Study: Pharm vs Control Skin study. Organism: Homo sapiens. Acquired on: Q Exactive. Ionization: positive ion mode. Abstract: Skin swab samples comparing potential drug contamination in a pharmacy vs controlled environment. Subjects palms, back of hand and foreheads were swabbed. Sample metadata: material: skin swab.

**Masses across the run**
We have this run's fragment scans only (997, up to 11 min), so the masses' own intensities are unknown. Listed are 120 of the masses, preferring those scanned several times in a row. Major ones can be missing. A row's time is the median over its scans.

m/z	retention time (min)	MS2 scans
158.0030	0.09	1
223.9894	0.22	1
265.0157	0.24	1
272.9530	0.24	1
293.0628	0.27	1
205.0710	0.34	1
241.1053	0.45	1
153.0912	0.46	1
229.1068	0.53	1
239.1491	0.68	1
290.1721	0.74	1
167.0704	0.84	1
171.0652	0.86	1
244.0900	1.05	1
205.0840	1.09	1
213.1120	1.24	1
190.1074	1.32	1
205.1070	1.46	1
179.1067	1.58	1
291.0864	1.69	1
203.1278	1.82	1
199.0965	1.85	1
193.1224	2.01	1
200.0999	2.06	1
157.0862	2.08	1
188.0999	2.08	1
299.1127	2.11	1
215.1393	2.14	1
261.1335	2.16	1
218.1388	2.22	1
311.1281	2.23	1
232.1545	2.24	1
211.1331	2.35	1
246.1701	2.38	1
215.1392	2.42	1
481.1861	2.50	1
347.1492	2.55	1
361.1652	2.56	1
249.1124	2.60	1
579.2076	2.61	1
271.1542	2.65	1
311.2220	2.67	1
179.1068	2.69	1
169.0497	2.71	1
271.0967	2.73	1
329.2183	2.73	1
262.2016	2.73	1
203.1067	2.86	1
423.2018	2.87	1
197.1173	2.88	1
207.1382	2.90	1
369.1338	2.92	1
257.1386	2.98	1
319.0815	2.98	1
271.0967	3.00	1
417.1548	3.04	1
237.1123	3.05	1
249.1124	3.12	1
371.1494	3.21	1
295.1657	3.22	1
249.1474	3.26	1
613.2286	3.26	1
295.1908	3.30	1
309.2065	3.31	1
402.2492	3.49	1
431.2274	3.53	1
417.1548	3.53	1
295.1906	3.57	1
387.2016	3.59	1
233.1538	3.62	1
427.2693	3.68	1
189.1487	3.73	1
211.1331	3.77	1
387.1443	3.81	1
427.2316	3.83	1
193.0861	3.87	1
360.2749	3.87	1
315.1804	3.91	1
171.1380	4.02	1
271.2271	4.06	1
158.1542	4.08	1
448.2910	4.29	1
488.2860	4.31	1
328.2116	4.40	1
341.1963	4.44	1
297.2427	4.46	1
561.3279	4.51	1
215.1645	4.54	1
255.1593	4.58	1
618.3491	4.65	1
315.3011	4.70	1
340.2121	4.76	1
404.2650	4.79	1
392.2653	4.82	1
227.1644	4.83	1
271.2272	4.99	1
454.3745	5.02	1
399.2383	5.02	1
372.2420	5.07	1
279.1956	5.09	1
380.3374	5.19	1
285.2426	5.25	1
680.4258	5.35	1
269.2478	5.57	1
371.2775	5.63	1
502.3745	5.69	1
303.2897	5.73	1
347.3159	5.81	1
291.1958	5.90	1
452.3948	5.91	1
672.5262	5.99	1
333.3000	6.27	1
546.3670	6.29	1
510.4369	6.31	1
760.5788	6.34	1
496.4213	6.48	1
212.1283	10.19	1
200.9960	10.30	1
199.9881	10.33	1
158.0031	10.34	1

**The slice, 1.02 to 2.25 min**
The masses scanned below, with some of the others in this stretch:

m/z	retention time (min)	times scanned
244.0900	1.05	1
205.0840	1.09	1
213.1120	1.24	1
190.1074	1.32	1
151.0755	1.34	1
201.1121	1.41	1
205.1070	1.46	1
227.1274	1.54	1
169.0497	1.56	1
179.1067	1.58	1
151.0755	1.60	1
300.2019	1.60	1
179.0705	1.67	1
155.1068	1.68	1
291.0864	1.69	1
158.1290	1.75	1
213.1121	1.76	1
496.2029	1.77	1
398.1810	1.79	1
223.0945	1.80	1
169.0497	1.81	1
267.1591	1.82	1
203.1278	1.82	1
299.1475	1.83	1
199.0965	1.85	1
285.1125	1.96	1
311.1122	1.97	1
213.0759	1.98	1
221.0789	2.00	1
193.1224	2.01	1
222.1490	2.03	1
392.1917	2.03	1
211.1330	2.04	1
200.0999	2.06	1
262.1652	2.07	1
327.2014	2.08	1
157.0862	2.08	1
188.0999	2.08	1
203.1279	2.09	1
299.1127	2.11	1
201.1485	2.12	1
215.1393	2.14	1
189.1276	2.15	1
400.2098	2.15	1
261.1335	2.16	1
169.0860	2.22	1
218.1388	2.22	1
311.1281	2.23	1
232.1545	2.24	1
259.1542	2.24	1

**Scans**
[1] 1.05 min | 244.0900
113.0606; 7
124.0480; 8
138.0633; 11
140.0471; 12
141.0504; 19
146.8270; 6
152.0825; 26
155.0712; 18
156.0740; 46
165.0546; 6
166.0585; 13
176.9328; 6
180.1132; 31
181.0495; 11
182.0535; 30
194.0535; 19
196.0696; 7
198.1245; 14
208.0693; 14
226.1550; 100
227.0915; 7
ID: Ion formula probably C11H15O6+. The selected precursor is its M+1 isotope peak.

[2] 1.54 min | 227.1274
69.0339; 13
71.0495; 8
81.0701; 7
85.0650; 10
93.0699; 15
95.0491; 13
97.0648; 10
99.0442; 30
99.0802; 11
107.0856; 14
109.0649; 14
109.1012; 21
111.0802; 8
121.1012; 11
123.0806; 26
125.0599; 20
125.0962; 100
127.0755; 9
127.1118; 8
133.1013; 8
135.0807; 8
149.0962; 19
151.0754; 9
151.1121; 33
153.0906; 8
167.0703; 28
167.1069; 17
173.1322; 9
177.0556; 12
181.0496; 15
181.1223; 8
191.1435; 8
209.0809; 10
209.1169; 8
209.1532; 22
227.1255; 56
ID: Neutral losses: C2H4O2 to 167.1069. Tentative formulas, best first: C12H19O4+, score 0.85. If right, neutral C12H18O4, [M+H]+. Under C12H19O4+: assigned product ions: 209.1169 C12H17O3+, 181.1223 C11H17O2+, 167.1069 C10H15O2+, 167.0703 C9H11O3+, 153.0906 C9H13O2+, 151.1121 C10H15O+, 151.0754 C9H11O2+, 149.0962 C10H13O+, 135.0807 C9H11O+, 133.1013 C10H13+, 127.1118 C8H15O+, 127.0755 C7H11O2+, 125.0962 C8H13O+, 125.0599 C7H9O2+, 121.1012 C9H13+, 111.0802 C7H11O+, 109.1012 C8H13+, 109.0649 C7H9O+, 107.0856 C8H11+, 99.0802 C6H11O+, 99.0442 C5H7O2+, 97.0648 C6H9O+, 95.0491 C6H7O+, 93.0699 C7H9+, 85.0650 C5H9O+, 81.0701 C6H9+, 71.0495 C4H7O+, 69.0339 C4H5O+.

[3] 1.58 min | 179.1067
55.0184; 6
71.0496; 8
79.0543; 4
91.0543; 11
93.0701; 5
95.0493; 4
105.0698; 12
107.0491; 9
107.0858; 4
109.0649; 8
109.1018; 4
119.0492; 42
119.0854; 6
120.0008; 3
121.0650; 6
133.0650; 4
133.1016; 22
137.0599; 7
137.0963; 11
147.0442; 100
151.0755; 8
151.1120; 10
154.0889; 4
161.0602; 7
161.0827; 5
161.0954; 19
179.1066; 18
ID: Ion formula C11H15O2+; adduct and structure open. Estimated probability 0.99.
Assigned peaks: 55.0184 C3H3O+ (C8H12O lost); 71.0496 C4H7O+ (C7H8O lost); 79.0543 C6H7+ (C5H8O2 lost); 91.0543 C7H7+ (C4H8O2 lost); 93.0701 C7H9+ (C4H6O2 lost); 105.0698 C8H9+ (C3H6O2 lost); 107.0491 C7H7O+ (C4H8O lost); 107.0858 C8H11+ (C3H4O2 lost); 109.0649 C7H9O+ (C4H6O lost); 109.1018 C8H13+ (C3H2O2 lost); 119.0492 C8H7O+ (C3H8O lost); 119.0854 C9H11+ (C2H4O2 lost); 121.0650 C8H9O+ (C3H6O lost); 133.1016 C10H13+ (CH2O2 lost); 137.0599 C8H9O2+ (C3H6 lost); 137.0963 C9H13O+ (C2H2O lost); 151.0755 C9H11O2+ (C2H4 lost); 151.1120 C10H15O+ (CO lost); 161.0954 C11H13O+ (H2O lost); 179.1066 C11H15O2+ precursor

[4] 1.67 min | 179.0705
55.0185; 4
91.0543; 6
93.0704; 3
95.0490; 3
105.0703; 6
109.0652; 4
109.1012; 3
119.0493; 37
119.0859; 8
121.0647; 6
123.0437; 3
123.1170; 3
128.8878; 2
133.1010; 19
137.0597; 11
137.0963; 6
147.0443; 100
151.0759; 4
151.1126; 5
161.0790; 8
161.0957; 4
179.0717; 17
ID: [M+H]+ of C10H10O3; a weak lead is Methyl 4-hydroxycinnamate, COC(=O)C=Cc1ccc(O)cc1 or something close to it. Estimated probability 0.53.
Ranked candidates for C10H10O3 [M+H]+: Methyl 4-hydroxycinnamate, COC(=O)C=Cc1ccc(O)cc1, p=39%; Coniferyl aldehyde, COc1cc(C=CC=O)ccc1O, p=7%; other, p=54%
Assigned peaks: 91.0543 C7H7+ (C3H4O3 lost); 105.0703 C8H9+ (C2H2O3 lost); 119.0493 C8H7O+ (C2H4O2 lost); 121.0647 C8H9O+ (C2H2O2 lost); 137.0597 C8H9O2+ (C2H2O lost); 147.0443 C9H7O2+ (CH4O lost); 151.0759 C9H11O2+ (CO lost); 179.0717 C10H11O3+ precursor

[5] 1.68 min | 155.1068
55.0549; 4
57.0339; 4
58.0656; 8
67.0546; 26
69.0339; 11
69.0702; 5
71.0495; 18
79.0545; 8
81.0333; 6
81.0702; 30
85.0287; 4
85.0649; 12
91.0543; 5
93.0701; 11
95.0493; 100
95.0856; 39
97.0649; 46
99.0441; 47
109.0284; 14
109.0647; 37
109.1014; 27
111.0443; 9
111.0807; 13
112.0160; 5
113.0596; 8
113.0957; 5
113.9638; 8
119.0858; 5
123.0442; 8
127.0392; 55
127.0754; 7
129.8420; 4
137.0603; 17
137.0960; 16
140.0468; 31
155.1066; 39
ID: Ion C9H15O2+, likely [M+H]+ of C9H14O2; structure open. Estimated probability 0.83.
Assigned peaks: 55.0549 C4H7+ (C5H8O2 lost); 57.0339 C3H5O+ (C6H10O lost); 67.0546 C5H7+ (C4H8O2 lost); 69.0339 C4H5O+ (C5H10O lost); 69.0702 C5H9+ (C4H6O2 lost); 71.0495 C4H7O+ (C5H8O lost); 79.0545 C6H7+ (C3H8O2 lost); 81.0333 C5H5O+ (C4H10O lost); 81.0702 C6H9+ (C3H6O2 lost); 85.0287 C4H5O2+ (C5H10 lost); 85.0649 C5H9O+ (C4H6O lost); 91.0543 C7H7+; 93.0701 C7H9+ (C2H6O2 lost); 95.0493 C6H7O+ (C3H8O lost); 95.0856 C7H11+ (C2H4O2 lost); 97.0649 C6H9O+ (C3H6O lost); 99.0441 C5H7O2+ (C4H8 lost); 109.0647 C7H9O+ (C2H6O lost); 109.1014 C8H13+ (CH2O2 lost); 111.0443 C6H7O2+ (C3H8 lost); 111.0807 C7H11O+ (C2H4O lost); 113.0596 C6H9O2+ (C3H6 lost); 113.0957 C7H13O+ (C2H2O lost); 119.0858 C9H11+ (2 H2O lost); 127.0754 C7H11O2+ (C2H4 lost); 137.0960 C9H13O+ (H2O lost); 155.1066 C9H15O2+ precursor

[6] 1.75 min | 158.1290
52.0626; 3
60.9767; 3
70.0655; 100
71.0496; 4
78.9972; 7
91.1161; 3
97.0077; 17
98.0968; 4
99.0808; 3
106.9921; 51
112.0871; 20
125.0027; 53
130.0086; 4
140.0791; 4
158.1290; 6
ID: Ion formula probably C7H16N3O+. Some main peaks are unassigned, so the spectrum may be mixed.

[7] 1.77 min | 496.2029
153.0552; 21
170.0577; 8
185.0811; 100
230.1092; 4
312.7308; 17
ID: Likely Kelampayoside A, COc1cc(OC2OC(COC3OCC(O)(CO)C3O)C(O)C(O)C2O)cc(OC)c1OC or a close isomer (C20H30O13, [M+NH4]+). Estimated probability 0.81.
Ranked candidates for C20H30O13 [M+NH4]+: Kelampayoside A, COc1cc(OC2OC(COC3OCC(O)(CO)C3O)C(O)C(O)C2O)cc(OC)c1OC, p=8%; COc1cc(OC2OC(COC3OCC(O)C(O)C3O)C(O)C(O)C2O)cc(OC)c1OC, p=4%; COc1cc(OC2OC(CO)C(O)C(O)C2OC2OCC(O)C(O)C2O)cc(OC)c1OC, p=3%; other, p=85%
Assigned peaks: 153.0552 C8H9O3+; 185.0811 C9H13O4+

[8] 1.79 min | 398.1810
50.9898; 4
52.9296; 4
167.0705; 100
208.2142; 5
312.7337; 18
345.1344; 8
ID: Ion formula probably C19H28NO8+. Estimated probability 0.74.
Assigned peaks: 167.0705 C9H11O3+; 345.1344 C19H21O6+ (2 H2O + NH3 lost)

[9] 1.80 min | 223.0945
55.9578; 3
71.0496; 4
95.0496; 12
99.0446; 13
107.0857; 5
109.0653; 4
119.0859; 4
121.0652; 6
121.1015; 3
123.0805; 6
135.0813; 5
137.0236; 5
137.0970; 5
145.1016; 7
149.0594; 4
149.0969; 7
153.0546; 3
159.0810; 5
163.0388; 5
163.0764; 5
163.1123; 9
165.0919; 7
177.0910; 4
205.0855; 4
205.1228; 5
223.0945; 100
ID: Ion C10H16NaO4+, likely [M+Na]+ of C10H16O4; structure open. This scan alone may not settle the call. Estimated probability 0.77.
Assigned peaks: 71.0496 C4H7O+ (C6H9NaO3 lost); 95.0496 C6H7O+ (C4H9NaO3 lost); 99.0446 C5H7O2+ (C5H9NaO2 lost); 107.0857 C8H11+ (C2H5NaO4 lost); 109.0653 C7H9O+ (C3H7NaO3 lost); 119.0859 C9H11+; 121.0652 C8H9O+; 121.1015 C9H13+ (CH3NaO4 lost); 135.0813 C9H11O+; 137.0970 C9H13O+ (CH3NaO3 lost); 149.0594 C9H9O2+; 149.0969 C10H13O+; 153.0546 C8H9O3+; 163.0764 C10H11O2+; 165.0919 C10H13O2+; 223.0945 C10H16NaO4+ precursor

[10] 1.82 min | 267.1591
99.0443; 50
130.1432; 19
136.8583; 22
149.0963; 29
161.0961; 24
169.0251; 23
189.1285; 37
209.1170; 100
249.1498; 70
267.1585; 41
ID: [M+H]+ of C15H22O4; best candidate, uncertain: CC1=COC2OC3(C)CCC4C(C)CCC1C24OO3. Estimated probability 0.64.
Ranked candidates for C15H22O4 [M+H]+: CC1=COC2OC3(C)CCC4C(C)CCC1C24OO3, p=64%; other, p=36%
Assigned peaks: 99.0443 C5H7O2+ (C10H16O2 lost); 149.0963 C10H13O+ (C5H10O3 lost); 161.0961 C11H13O+ (C4H10O3 lost); 189.1285 C13H17O+ (C2H6O3 lost); 209.1170 C12H17O3+ (C3H6O lost); 249.1498 C15H21O3+ (H2O lost); 267.1585 C15H23O4+ precursor

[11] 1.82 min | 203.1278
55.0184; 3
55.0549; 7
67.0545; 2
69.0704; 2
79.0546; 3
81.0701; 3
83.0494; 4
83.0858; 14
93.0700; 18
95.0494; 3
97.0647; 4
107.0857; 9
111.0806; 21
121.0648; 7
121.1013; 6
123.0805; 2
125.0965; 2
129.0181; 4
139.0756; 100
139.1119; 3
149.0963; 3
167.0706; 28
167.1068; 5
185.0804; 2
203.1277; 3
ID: [M+H]+ of C10H18O4; a weak lead is Sebacic acid, O=C(O)CCCCCCCCC(=O)O or something close to it. Estimated probability 0.53.
Ranked candidates for C10H18O4 [M+H]+: Sebacic acid, O=C(O)CCCCCCCCC(=O)O, p=44%; other, p=56%
Assigned peaks: 55.0549 C4H7+ (C6H12O4 lost); 83.0858 C6H11+ (C4H8O4 lost); 93.0700 C7H9+; 107.0857 C8H11+; 111.0806 C7H11O+ (C3H8O3 lost); 121.0648 C8H9O+; 121.1013 C9H13+; 139.0756 C8H11O2+; 167.1068 C10H15O2+ (2 H2O lost); 203.1277 C10H19O4+ precursor

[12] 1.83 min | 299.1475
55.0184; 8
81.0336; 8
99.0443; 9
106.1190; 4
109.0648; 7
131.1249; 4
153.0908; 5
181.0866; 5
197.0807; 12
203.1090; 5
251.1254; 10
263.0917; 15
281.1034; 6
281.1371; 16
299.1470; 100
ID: Ion formula probably C13H24NaO6+. Estimated probability 0.74.
Assigned peaks: 55.0184 C3H3O+; 81.0336 C5H5O+; 99.0443 C5H7O2+; 109.0648 C7H9O+; 153.0908 C9H13O2+; 181.0866 C10H13O3+; 197.0807 C10H13O4+; 251.1254 C12H20NaO4+ (CH4O2 lost); 281.1371 C13H22NaO5+ (H2O lost); 299.1470 C13H24NaO6+ precursor

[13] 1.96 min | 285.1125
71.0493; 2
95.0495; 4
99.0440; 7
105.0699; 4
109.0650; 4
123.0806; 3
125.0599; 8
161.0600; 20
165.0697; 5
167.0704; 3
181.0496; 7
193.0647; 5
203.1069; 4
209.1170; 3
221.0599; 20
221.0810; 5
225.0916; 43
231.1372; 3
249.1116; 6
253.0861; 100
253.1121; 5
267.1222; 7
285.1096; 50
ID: Neutral losses: CH4O to 253.0861, C2H4O2 to 225.0916. Tentative formulas, best first: C17H17O4+, score 0.88. If right, neutral C17H16O4, [M+H]+. Under C17H17O4+: assigned ions: 253.0861 C16H13O3+, 225.0916 C15H13O2+, 221.0810 C12H13O4+, 221.0599 C15H9O2+, 193.0647 C14H9O+, 181.0496 C9H9O4+, 165.0697 C13H9+, 161.0600 C10H9O2+, 125.0599 C7H9O2+, 99.0440 C5H7O2+, 95.0495 C6H7O+.

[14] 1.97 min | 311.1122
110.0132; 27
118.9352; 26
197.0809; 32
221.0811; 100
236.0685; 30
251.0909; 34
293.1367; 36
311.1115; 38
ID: Ion formula C15H19O7+; adduct and structure open. This scan alone may not settle the call. Estimated probability 0.95.
Assigned peaks: 197.0809 C10H13O4+ (C5H6O3 lost); 221.0811 C12H13O4+ (C3H6O3 lost); 236.0685 C12H12O5+•; 251.0909 C13H15O5+ (C2H4O2 lost); 311.1115 C15H19O7+ precursor

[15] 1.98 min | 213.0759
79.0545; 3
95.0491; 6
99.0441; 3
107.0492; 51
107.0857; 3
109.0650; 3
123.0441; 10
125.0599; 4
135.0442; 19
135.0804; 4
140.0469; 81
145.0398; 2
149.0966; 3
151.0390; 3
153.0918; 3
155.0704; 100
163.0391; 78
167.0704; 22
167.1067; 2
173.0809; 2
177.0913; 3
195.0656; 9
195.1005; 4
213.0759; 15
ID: Likely Danielone, COc1cc(C(=O)CO)cc(OC)c1O (C10H12O5, [M+H]+). Estimated probability 0.75. Class: Organooxygen compounds.
Ranked candidates for C10H12O5 [M+H]+: Danielone, COc1cc(C(=O)CO)cc(OC)c1O, p=75%; other, p=25%
Assigned peaks: 95.0491 C6H7O+ (C4H6O4 lost); 107.0492 C7H7O+ (C3H6O4 lost); 123.0441 C7H7O2+ (C3H6O3 lost); 125.0599 C7H9O2+ (C3H4O3 lost); 135.0442 C8H7O2+ methylenedioxybenzyl or methoxybenzoyl; 140.0469 C7H8O3+•; 155.0704 C8H11O3+ from *c1cc(OC)c(O)c(OC)c1; 163.0391 C9H7O3+; 167.0704 C9H11O3+ (CH2O2 lost); 195.0656 C10H11O4+ (H2O lost); 213.0759 C10H13O5+ precursor

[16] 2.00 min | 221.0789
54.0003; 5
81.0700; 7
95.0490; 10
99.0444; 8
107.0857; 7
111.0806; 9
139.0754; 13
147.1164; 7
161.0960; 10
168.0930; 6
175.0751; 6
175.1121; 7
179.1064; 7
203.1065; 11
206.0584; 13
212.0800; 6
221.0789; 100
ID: Ion formula probably C10H14NaO4+. This ion alone may not settle the call.

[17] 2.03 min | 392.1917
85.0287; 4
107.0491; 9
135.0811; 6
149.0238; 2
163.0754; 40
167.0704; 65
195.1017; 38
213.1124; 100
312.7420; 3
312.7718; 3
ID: [M+NH4]+ of C17H26O9; a weak lead is Dihydrosyringin, COc1cc(CCCO)cc(OC)c1OC1OC(CO)C(O)C(O)C1O or something close to it. Estimated probability 0.61. Class: Organooxygen compounds.
Assigned peaks: 85.0287 C4H5O2+; 107.0491 C7H7O+; 135.0811 C9H11O+; 163.0754 C10H11O2+; 167.0704 C9H11O3+; 195.1017 C11H15O3+ (C6H15NO6 lost); 213.1124 C11H17O4+ (C6H13NO5 lost)

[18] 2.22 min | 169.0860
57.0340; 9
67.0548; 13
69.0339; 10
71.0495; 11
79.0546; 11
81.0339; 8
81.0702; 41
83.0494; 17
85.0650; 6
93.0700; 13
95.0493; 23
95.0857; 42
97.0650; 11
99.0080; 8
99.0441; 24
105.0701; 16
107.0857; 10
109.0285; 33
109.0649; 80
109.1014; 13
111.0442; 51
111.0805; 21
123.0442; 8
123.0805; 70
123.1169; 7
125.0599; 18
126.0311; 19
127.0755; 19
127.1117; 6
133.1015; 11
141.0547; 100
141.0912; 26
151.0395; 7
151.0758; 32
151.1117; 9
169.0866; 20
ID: Ion formula C9H13O3+; adduct and structure open. This scan alone may not settle the call. Estimated probability 0.98.
Assigned peaks: 57.0340 C3H5O+ (C6H8O2 lost); 67.0548 C5H7+ (C4H6O3 lost); 69.0339 C4H5O+ (C5H8O2 lost); 71.0495 C4H7O+ (C5H6O2 lost); 79.0546 C6H7+ (C3H6O3 lost); 81.0339 C5H5O+ (C4H8O2 lost); 81.0702 C6H9+ (C3H4O3 lost); 83.0494 C5H7O+ (C4H6O2 lost); 85.0650 C5H9O+ (C4H4O2 lost); 93.0700 C7H9+ (C2H4O3 lost); 95.0493 C6H7O+ (C3H6O2 lost); 95.0857 C7H11+ (C2H2O3 lost); 97.0650 C6H9O+ (C3H4O2 lost); 99.0080 C4H3O3+ (C5H10 lost); 99.0441 C5H7O2+ (C4H6O lost); 105.0701 C8H9+ (CH2O2 + H2O lost); 107.0857 C8H11+ (CH2O3 lost); 109.0285 C6H5O2+ (C3H8O lost); 109.0649 C7H9O+ (C2H4O2 lost); 111.0442 C6H7O2+ (C3H6O lost); 111.0805 C7H11O+ (C2H2O2 lost); 123.0442 C7H7O2+ (C2H6O lost); 125.0599 C7H9O2+ (C2H4O lost); 126.0311 C6H6O3+•; 127.0755 C7H11O2+ (C2H2O lost); 141.0547 C7H9O3+ (C2H4 lost); 141.0912 C8H13O2+ (CO lost); 151.0758 C9H11O2+ (H2O lost); 169.0866 C9H13O3+ precursor

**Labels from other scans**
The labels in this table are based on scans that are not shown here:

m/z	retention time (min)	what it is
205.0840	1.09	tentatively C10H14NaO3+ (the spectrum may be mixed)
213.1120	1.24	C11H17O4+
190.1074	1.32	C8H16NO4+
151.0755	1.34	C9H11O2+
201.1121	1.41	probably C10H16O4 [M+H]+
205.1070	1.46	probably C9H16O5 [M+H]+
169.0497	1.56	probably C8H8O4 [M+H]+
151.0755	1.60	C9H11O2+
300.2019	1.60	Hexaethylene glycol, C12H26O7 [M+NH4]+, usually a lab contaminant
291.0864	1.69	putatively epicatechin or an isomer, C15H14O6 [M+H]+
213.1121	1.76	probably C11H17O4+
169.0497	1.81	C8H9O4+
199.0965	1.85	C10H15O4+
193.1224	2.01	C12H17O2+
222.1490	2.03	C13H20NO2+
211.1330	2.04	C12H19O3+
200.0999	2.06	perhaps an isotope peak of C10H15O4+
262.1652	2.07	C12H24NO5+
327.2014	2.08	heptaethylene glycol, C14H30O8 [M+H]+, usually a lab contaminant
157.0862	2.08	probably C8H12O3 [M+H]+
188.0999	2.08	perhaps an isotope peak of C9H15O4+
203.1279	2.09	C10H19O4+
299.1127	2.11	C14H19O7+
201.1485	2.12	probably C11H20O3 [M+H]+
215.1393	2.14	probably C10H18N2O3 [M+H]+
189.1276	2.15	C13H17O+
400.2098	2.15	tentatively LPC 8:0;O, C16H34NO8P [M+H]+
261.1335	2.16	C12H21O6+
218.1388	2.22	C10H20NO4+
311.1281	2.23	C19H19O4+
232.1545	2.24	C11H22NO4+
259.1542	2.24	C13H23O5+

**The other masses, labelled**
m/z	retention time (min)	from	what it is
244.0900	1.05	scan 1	perhaps an isotope peak of C11H15O6+
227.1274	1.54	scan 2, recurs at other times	no label (perhaps background, or a peak's tail)
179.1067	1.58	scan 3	C11H15O2+
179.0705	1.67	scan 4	tentatively Methyl 4-hydroxycinnamate or an isomer, C10H10O3 [M+H]+
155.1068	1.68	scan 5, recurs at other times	probably C9H14O2 [M+H]+ (perhaps background, or a peak's tail)
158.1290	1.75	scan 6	tentatively C7H16N3O+ (the spectrum may be mixed)
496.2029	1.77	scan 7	likely Kelampayoside A or an isomer, C20H30O13 [M+NH4]+
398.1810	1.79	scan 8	tentatively C19H28NO8+
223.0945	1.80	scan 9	probably C10H16O4 [M+Na]+
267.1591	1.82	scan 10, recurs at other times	tentatively CC1=COC2OC3(C)CCC4C(C)CCC1C24OO3, C15H22O4 [M+H]+ (perhaps background, or a peak's tail)
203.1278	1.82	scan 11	tentatively Sebacic acid or an isomer, C10H18O4 [M+H]+
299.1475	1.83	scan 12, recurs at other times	tentatively C13H24NaO6+ (perhaps background, or a peak's tail)
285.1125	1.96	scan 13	no label
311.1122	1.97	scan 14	probably C15H19O7+
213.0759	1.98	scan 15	likely Danielone, C10H12O5 [M+H]+
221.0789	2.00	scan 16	tentatively C10H14NaO4+
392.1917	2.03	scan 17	tentatively Dihydrosyringin or an isomer, C17H26O9 [M+NH4]+
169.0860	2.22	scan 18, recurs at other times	probably C9H13O3+ (perhaps background, or a peak's tail)